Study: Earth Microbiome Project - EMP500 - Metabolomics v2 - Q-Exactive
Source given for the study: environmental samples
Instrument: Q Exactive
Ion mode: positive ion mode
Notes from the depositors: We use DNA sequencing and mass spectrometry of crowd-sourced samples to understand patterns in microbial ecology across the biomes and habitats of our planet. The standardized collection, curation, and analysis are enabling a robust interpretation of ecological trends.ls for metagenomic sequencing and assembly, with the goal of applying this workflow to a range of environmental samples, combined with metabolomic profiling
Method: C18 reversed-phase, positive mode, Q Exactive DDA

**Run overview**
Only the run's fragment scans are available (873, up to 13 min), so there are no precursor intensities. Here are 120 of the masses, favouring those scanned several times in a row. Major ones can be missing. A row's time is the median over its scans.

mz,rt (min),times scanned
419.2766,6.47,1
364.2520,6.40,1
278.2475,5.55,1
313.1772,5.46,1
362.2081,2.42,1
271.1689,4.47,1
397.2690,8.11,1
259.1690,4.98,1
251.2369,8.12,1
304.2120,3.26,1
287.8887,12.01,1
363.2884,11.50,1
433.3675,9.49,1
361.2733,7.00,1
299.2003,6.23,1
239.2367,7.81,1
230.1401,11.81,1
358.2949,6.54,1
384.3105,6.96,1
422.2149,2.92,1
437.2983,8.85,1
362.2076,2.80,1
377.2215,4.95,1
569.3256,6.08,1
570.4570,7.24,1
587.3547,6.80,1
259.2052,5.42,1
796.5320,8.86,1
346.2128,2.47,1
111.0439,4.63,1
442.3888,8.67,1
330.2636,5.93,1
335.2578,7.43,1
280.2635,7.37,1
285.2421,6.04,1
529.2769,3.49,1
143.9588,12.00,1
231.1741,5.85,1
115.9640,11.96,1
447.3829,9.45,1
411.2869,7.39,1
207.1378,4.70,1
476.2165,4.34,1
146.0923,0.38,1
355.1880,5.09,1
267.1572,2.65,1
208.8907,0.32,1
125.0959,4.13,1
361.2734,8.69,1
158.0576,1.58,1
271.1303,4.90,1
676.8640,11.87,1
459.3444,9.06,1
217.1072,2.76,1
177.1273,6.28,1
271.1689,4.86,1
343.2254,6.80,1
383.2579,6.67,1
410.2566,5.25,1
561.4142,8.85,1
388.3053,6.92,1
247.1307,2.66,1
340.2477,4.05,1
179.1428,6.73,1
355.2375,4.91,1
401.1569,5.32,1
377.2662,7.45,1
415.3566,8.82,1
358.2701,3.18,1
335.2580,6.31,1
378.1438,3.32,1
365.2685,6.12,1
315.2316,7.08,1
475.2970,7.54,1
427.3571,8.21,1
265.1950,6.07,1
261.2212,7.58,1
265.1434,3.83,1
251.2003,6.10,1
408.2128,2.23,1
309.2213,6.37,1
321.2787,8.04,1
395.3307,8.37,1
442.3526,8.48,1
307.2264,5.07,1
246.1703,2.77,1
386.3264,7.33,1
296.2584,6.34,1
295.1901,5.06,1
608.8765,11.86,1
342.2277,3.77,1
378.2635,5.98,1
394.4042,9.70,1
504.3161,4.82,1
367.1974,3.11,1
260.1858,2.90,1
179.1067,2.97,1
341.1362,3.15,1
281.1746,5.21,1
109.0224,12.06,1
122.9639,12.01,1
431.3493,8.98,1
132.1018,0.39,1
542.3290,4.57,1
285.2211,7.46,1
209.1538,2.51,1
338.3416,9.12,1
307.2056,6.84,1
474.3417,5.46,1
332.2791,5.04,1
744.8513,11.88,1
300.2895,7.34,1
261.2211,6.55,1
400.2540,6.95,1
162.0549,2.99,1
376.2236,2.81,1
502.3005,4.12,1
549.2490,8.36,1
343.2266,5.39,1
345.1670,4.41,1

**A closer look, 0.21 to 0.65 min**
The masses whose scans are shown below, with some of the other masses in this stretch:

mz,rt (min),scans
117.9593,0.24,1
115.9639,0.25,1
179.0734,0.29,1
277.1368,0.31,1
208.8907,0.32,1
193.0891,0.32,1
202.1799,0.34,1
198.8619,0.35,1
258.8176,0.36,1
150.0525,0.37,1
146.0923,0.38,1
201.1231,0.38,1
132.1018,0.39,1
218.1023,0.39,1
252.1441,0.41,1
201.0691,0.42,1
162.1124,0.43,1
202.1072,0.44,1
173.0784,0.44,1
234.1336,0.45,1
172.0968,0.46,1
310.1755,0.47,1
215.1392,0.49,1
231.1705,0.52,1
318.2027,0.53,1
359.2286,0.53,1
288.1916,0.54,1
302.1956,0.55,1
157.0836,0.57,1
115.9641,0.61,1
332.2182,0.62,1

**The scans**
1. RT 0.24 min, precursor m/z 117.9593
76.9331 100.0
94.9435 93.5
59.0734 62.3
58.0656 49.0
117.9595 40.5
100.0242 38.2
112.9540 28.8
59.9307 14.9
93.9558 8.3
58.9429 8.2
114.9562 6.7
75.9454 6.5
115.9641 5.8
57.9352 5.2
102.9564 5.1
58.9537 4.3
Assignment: Likely inorganic or metal-containing ion.

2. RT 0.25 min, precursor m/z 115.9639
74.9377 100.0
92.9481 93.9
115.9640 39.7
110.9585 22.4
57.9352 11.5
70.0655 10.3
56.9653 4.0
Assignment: Likely inorganic or metal-containing ion.

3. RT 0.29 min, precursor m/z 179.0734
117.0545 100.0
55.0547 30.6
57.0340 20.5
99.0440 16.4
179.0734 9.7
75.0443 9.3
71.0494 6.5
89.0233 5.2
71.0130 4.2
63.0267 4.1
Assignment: C7H14O3S, [M+H]+, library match (level 2). SMILES C[S+](C)CCC(O)CC(=O)[O-].
Peak formulas, by exact mass: 55.0547: C4H7+ | 57.0340: C3H5O+ | 63.0267: C2H7S+ | 71.0130: C3H3O2+ | 71.0494: C4H7O+ | 75.0443: C3H7O2+ | 89.0233: C3H5O3+ (loss of C4H10S) | 99.0440: C5H7O2+ | 117.0545: C5H9O3+ (loss of C2H6S) | 179.0734: C7H15O3S+ (precursor)

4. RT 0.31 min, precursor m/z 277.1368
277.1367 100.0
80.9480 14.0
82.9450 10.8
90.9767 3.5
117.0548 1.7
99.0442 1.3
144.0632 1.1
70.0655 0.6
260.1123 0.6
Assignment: Tentative composition C7H17N8O4+. Another ion of the same compound would help confirm this.

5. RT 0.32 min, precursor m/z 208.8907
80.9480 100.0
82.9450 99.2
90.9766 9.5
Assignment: Likely inorganic or metal-containing ion.

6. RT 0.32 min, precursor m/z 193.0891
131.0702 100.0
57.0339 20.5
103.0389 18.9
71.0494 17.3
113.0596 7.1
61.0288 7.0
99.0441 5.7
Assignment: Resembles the [M+H]+ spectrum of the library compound (C[S+](C)CCC(O)CC(=O)[O-], m/z 179.0736); the precursor differs by +CH2. So [M+H]+ of C8H16O3S. Likely change: one more CH2 (methylated form or homolog). The scaffold is a hypothesis.
Peak formulas, by exact mass: 57.0339: C3H5O+ | 61.0288: C2H5O2+ | 71.0494: C4H7O+ | 99.0441: C5H7O2+ | 103.0389: C4H7O3+ (loss of C4H10S) | 113.0596: C6H9O2+ | 131.0702: C6H11O3+ (loss of C2H6S)

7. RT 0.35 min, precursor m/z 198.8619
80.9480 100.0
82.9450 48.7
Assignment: Likely inorganic or metal-containing ion. This scan alone may not settle the call.

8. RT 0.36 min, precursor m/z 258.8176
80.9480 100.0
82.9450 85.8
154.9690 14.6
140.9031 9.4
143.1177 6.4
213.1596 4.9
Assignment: Likely inorganic or metal-containing ion.

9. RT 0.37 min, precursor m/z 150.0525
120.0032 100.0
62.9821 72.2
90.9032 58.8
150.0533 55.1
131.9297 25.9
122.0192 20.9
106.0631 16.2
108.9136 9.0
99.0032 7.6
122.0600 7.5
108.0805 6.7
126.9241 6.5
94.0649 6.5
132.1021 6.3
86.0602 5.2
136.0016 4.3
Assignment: Composition C6H9NNaO2+; not identified further. Another ion of the same compound would help confirm this.

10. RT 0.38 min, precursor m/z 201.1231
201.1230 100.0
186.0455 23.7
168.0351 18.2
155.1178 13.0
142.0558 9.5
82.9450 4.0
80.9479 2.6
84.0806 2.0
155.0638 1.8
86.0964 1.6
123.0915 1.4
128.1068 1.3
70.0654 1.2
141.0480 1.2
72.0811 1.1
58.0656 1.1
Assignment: Composition C9H17N2O3+; not identified further. This scan alone may not settle the call.

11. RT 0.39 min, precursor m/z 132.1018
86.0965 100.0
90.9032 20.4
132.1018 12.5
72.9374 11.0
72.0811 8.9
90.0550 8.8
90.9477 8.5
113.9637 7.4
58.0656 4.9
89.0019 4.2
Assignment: Tentatively Leucine, CC(C)CC(N)C(=O)O or a related isomer (C6H13NO2, [M+H]+). Likely class: Carboxylic acids and derivatives.
Peak formulas, by exact mass: 58.0656: C3H8N+ (loss of C3H6O2) | 72.0811: C4H10N+ (loss of C2H4O2) | 86.0965: C5H12N+ (loss of CH2O2) | 90.0550: C3H8NO2+ (loss of C3H6) | 132.1018: C6H14NO2+ (precursor)

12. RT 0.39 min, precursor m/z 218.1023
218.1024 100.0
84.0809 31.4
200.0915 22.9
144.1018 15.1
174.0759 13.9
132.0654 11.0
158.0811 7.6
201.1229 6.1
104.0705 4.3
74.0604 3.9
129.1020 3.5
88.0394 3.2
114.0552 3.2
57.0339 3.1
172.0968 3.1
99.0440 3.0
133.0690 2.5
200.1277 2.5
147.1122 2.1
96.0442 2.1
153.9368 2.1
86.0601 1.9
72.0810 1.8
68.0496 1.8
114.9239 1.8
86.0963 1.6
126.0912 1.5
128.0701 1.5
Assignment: C9H16NO5+; most likely C9H15NO5 as [M+H]+. No structure assigned.
Peak formulas, by exact mass: 57.0339: C3H5O+ | 68.0496: C4H6N+ | 72.0810: C4H10N+ | 74.0604: C3H8NO+ | 84.0809: C5H10N+ | 86.0601: C4H8NO+ | 86.0963: C5H12N+ | 88.0394: C3H6NO2+ | 96.0442: C5H6NO+ | 99.0440: C5H7O2+ | 104.0705: C4H10NO2+ | 114.0552: C5H8NO2+ | 126.0912: C7H12NO+ (loss of C2H4O4) | 128.0701: C6H10NO2+ (loss of C3H6O3) | 132.0654: C5H10NO3+ (loss of C4H6O2) | 144.1018: C7H14NO2+ (loss of C2H2O3) | 158.0811: C7H12NO3+ (loss of C2H4O2) | 172.0968: C8H14NO3+ (loss of CH2O2) | 174.0759: C7H12NO4+ (loss of C2H4O) | 200.0915: C9H14NO4+ (loss of H2O) | 218.1024: C9H16NO5+ (precursor)

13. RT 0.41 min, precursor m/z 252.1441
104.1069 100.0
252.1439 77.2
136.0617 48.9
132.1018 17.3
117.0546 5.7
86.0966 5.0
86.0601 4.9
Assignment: C10H22NO6+; most likely C10H22NO6 as [M]+. No structure assigned.
Possible structures for C10H22NO6 [M]+ (probability): C[N+](C)(C)CCOC(=O)C(O)C(O)C(O)CO (in silico) 20% | not listed 80%
Peak formulas, by exact mass: 86.0601: C4H8NO+ | 86.0966: C5H12N+ | 104.1069: C5H14NO+ | 117.0546: C5H9O3+ | 132.1018: C6H14NO2+ | 252.1439: C10H22NO6+ (precursor)

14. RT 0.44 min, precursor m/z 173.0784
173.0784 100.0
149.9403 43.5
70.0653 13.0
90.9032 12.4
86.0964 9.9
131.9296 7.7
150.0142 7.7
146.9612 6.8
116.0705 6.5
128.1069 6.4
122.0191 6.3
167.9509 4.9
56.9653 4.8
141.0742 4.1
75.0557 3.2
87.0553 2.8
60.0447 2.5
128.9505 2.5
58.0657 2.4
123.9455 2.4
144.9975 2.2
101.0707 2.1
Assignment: Fragments with one fitting formula: 116.0705 C5H10NO2+, 70.0653 C4H8N+. No confident formula. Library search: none.

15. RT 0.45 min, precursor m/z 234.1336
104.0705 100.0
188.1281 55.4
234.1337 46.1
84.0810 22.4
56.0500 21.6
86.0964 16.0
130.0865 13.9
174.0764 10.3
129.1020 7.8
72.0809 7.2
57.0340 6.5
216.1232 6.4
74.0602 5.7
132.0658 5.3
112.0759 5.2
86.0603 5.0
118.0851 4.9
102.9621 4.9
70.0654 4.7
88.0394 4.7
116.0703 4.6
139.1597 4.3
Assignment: C10H20NO5+; most likely C10H19NO5 as [M+H]+. No structure assigned.
Possible structures for C10H19NO5 [M+H]+ (probability): CC(C)CC(NC(C(=O)O)C(C)O)C(=O)O 47% | not listed 53%
Peak formulas, by exact mass: 56.0500: C3H6N+ | 57.0340: C3H5O+ | 70.0654: C4H8N+ | 72.0809: C4H10N+ | 74.0602: C3H8NO+ | 84.0810: C5H10N+ | 86.0603: C4H8NO+ | 86.0964: C5H12N+ | 88.0394: C3H6NO2+ | 104.0705: C4H10NO2+ | 112.0759: C6H10NO+ | 116.0703: C5H10NO2+ | 130.0865: C6H12NO2+ | 132.0658: C5H10NO3+ | 174.0764: C7H12NO4+ (loss of C3H8O) | 188.1281: C9H18NO3+ (loss of CH2O2) | 216.1232: C10H18NO4+ (loss of H2O) | 234.1337: C10H20NO5+ (precursor)

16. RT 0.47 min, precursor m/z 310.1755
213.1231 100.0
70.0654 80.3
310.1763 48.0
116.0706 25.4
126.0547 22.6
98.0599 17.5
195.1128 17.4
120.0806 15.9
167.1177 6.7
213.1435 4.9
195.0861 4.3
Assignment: Likely Pro-Pro-Pro, O=C(O)C1CCCN1C(=O)C1CCCN1C(=O)C1CCCN1 or a close isomer (C15H23N3O4, [M+H]+). Likely class: Polypeptides.
Peak formulas, by exact mass: 70.0654: C4H8N+ | 98.0599: C5H8NO+ | 116.0706: C5H10NO2+ | 120.0806: C8H10N+ | 126.0547: C6H8NO2+ | 167.1177: C9H15N2O+ | 195.1128: C10H15N2O2+ | 213.1231: C10H17N2O3+ (loss of C5H7NO) | 310.1763: C15H24N3O4+ (precursor)

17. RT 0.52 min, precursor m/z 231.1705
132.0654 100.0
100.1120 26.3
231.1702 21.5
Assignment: Tentative composition C11H23N2O3+.
Peak formulas, by exact mass: 100.1120: C6H14N+ | 132.0654: C5H10NO3+ (loss of C6H13N) | 231.1702: C11H23N2O3+ (precursor)

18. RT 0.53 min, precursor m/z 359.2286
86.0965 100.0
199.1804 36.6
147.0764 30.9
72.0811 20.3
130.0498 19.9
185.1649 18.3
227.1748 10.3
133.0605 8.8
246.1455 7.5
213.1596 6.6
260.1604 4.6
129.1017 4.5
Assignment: C16H31N4O5+; most likely C16H30N4O5 as [M+H]+. No structure assigned. Likely class: Polypeptides.
Peak formulas, by exact mass: 72.0811: C4H10N+ | 86.0965: C5H12N+ | 129.1017: C6H13N2O+ | 130.0498: C5H8NO3+ | 133.0605: C4H9N2O3+ | 147.0764: C5H11N2O3+ | 185.1649: C10H21N2O+ | 199.1804: C11H23N2O+ | 213.1596: C11H21N2O2+ | 227.1748: C12H23N2O2+ | 246.1455: C10H20N3O4+ | 260.1604: C11H22N3O4+ (loss of C5H9NO)

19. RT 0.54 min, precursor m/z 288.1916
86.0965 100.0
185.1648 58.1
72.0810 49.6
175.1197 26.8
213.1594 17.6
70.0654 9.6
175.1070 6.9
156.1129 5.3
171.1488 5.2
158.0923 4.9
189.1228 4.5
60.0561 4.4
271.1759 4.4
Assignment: Tentatively Ile-Val-Gly, CCC(C)C(N)C(=O)NC(C(=O)NCC(=O)O)C(C)C or a related isomer (C13H25N3O4, [M+H]+). Likely class: Polypeptides.
Possible structures for C13H25N3O4 [M+H]+ (probability): Ile-Val-Gly, CCC(C)C(N)C(=O)NC(C(=O)NCC(=O)O)C(C)C 43% | Val-Ile-Gly, CCC(C)C(NC(=O)C(N)C(C)C)C(=O)NCC(=O)O 4% | not listed 53%
Peak formulas, by exact mass: 70.0654: C4H8N+ | 72.0810: C4H10N+ | 86.0965: C5H12N+ | 156.1129: C7H14N3O+ | 158.0923: C6H12N3O2+ | 171.1488: C9H19N2O+ | 175.1070: C7H15N2O3+ | 185.1648: C10H21N2O+ | 189.1228: C8H17N2O3+ (loss of C5H9NO) | 213.1594: C11H21N2O2+ (loss of C2H5NO2)

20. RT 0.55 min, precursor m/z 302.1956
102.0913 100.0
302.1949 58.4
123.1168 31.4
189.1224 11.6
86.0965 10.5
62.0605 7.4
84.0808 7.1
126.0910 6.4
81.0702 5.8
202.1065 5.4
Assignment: [M+H]+ of C15H27NO5; best candidate, uncertain: CC1(C)CC(OC(=O)CCC(=O)O)CC(C)(C)N1CCO.
Possible structures for C15H27NO5 [M+H]+ (probability): CC1(C)CC(OC(=O)CCC(=O)O)CC(C)(C)N1CCO 53% | CC1(C)CC(O)CC(C)(C)N1CCOC(=O)CCC(=O)O 7% | CCON1C(C)(C)CC(OC(=O)CCC(=O)O)CC1(C)C 3% | not listed 37%
Peak formulas, by exact mass: 62.0605: C2H8NO+ | 81.0702: C6H9+ | 84.0808: C5H10N+ | 86.0965: C5H12N+ | 102.0913: C5H12NO+ | 123.1168: C9H15+ | 126.0910: C7H12NO+ | 202.1065: C9H16NO4+ | 302.1949: C15H28NO5+ (precursor)

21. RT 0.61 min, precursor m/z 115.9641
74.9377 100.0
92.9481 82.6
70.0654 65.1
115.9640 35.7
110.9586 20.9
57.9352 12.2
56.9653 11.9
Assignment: Likely nickel adduct ion: NiC2H4NO+.

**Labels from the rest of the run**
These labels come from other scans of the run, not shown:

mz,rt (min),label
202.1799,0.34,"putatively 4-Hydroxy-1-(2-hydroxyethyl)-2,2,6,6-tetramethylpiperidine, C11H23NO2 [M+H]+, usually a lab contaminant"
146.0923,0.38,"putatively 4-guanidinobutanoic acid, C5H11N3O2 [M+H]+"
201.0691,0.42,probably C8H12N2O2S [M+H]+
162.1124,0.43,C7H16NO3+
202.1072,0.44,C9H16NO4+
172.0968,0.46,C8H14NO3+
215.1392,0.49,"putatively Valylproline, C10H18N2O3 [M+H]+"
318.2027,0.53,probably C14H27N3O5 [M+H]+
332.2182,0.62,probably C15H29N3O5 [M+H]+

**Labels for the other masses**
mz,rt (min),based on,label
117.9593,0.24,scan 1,probably an inorganic or metal-containing ion
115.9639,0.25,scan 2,probably an inorganic or metal-containing ion
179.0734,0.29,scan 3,"putatively C[S+](C)CCC(O)CC(=O)[O-], C7H14O3S [M+H]+"
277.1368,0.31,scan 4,tentatively C7H17N8O4+
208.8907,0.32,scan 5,probably an inorganic or metal-containing ion
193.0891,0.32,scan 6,probably C8H16O3S [M+H]+
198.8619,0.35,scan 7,probably an inorganic or metal-containing ion
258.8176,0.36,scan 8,probably an inorganic or metal-containing ion
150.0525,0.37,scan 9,probably C6H9NNaO2+
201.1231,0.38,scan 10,probably C9H17N2O3+
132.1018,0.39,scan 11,"tentatively Leucine or an isomer, C6H13NO2 [M+H]+"
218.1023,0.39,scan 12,probably C9H15NO5 [M+H]+
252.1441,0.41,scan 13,probably C10H22NO6 [M]+
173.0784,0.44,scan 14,unlabelled
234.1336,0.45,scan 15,probably C10H19NO5 [M+H]+
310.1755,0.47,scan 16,"likely Pro-Pro-Pro or an isomer, C15H23N3O4 [M+H]+"
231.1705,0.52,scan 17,tentatively C11H23N2O3+
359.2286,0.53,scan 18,probably C16H30N4O5 [M+H]+
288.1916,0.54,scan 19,"tentatively Ile-Val-Gly or an isomer, C13H25N3O4 [M+H]+"
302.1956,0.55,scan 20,"tentatively CC1(C)CC(OC(=O)CCC(=O)O)CC(C)(C)N1CCO, C15H27NO5 [M+H]+, usually a lab contaminant"
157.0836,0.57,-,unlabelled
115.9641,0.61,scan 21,probably a nickel adduct ion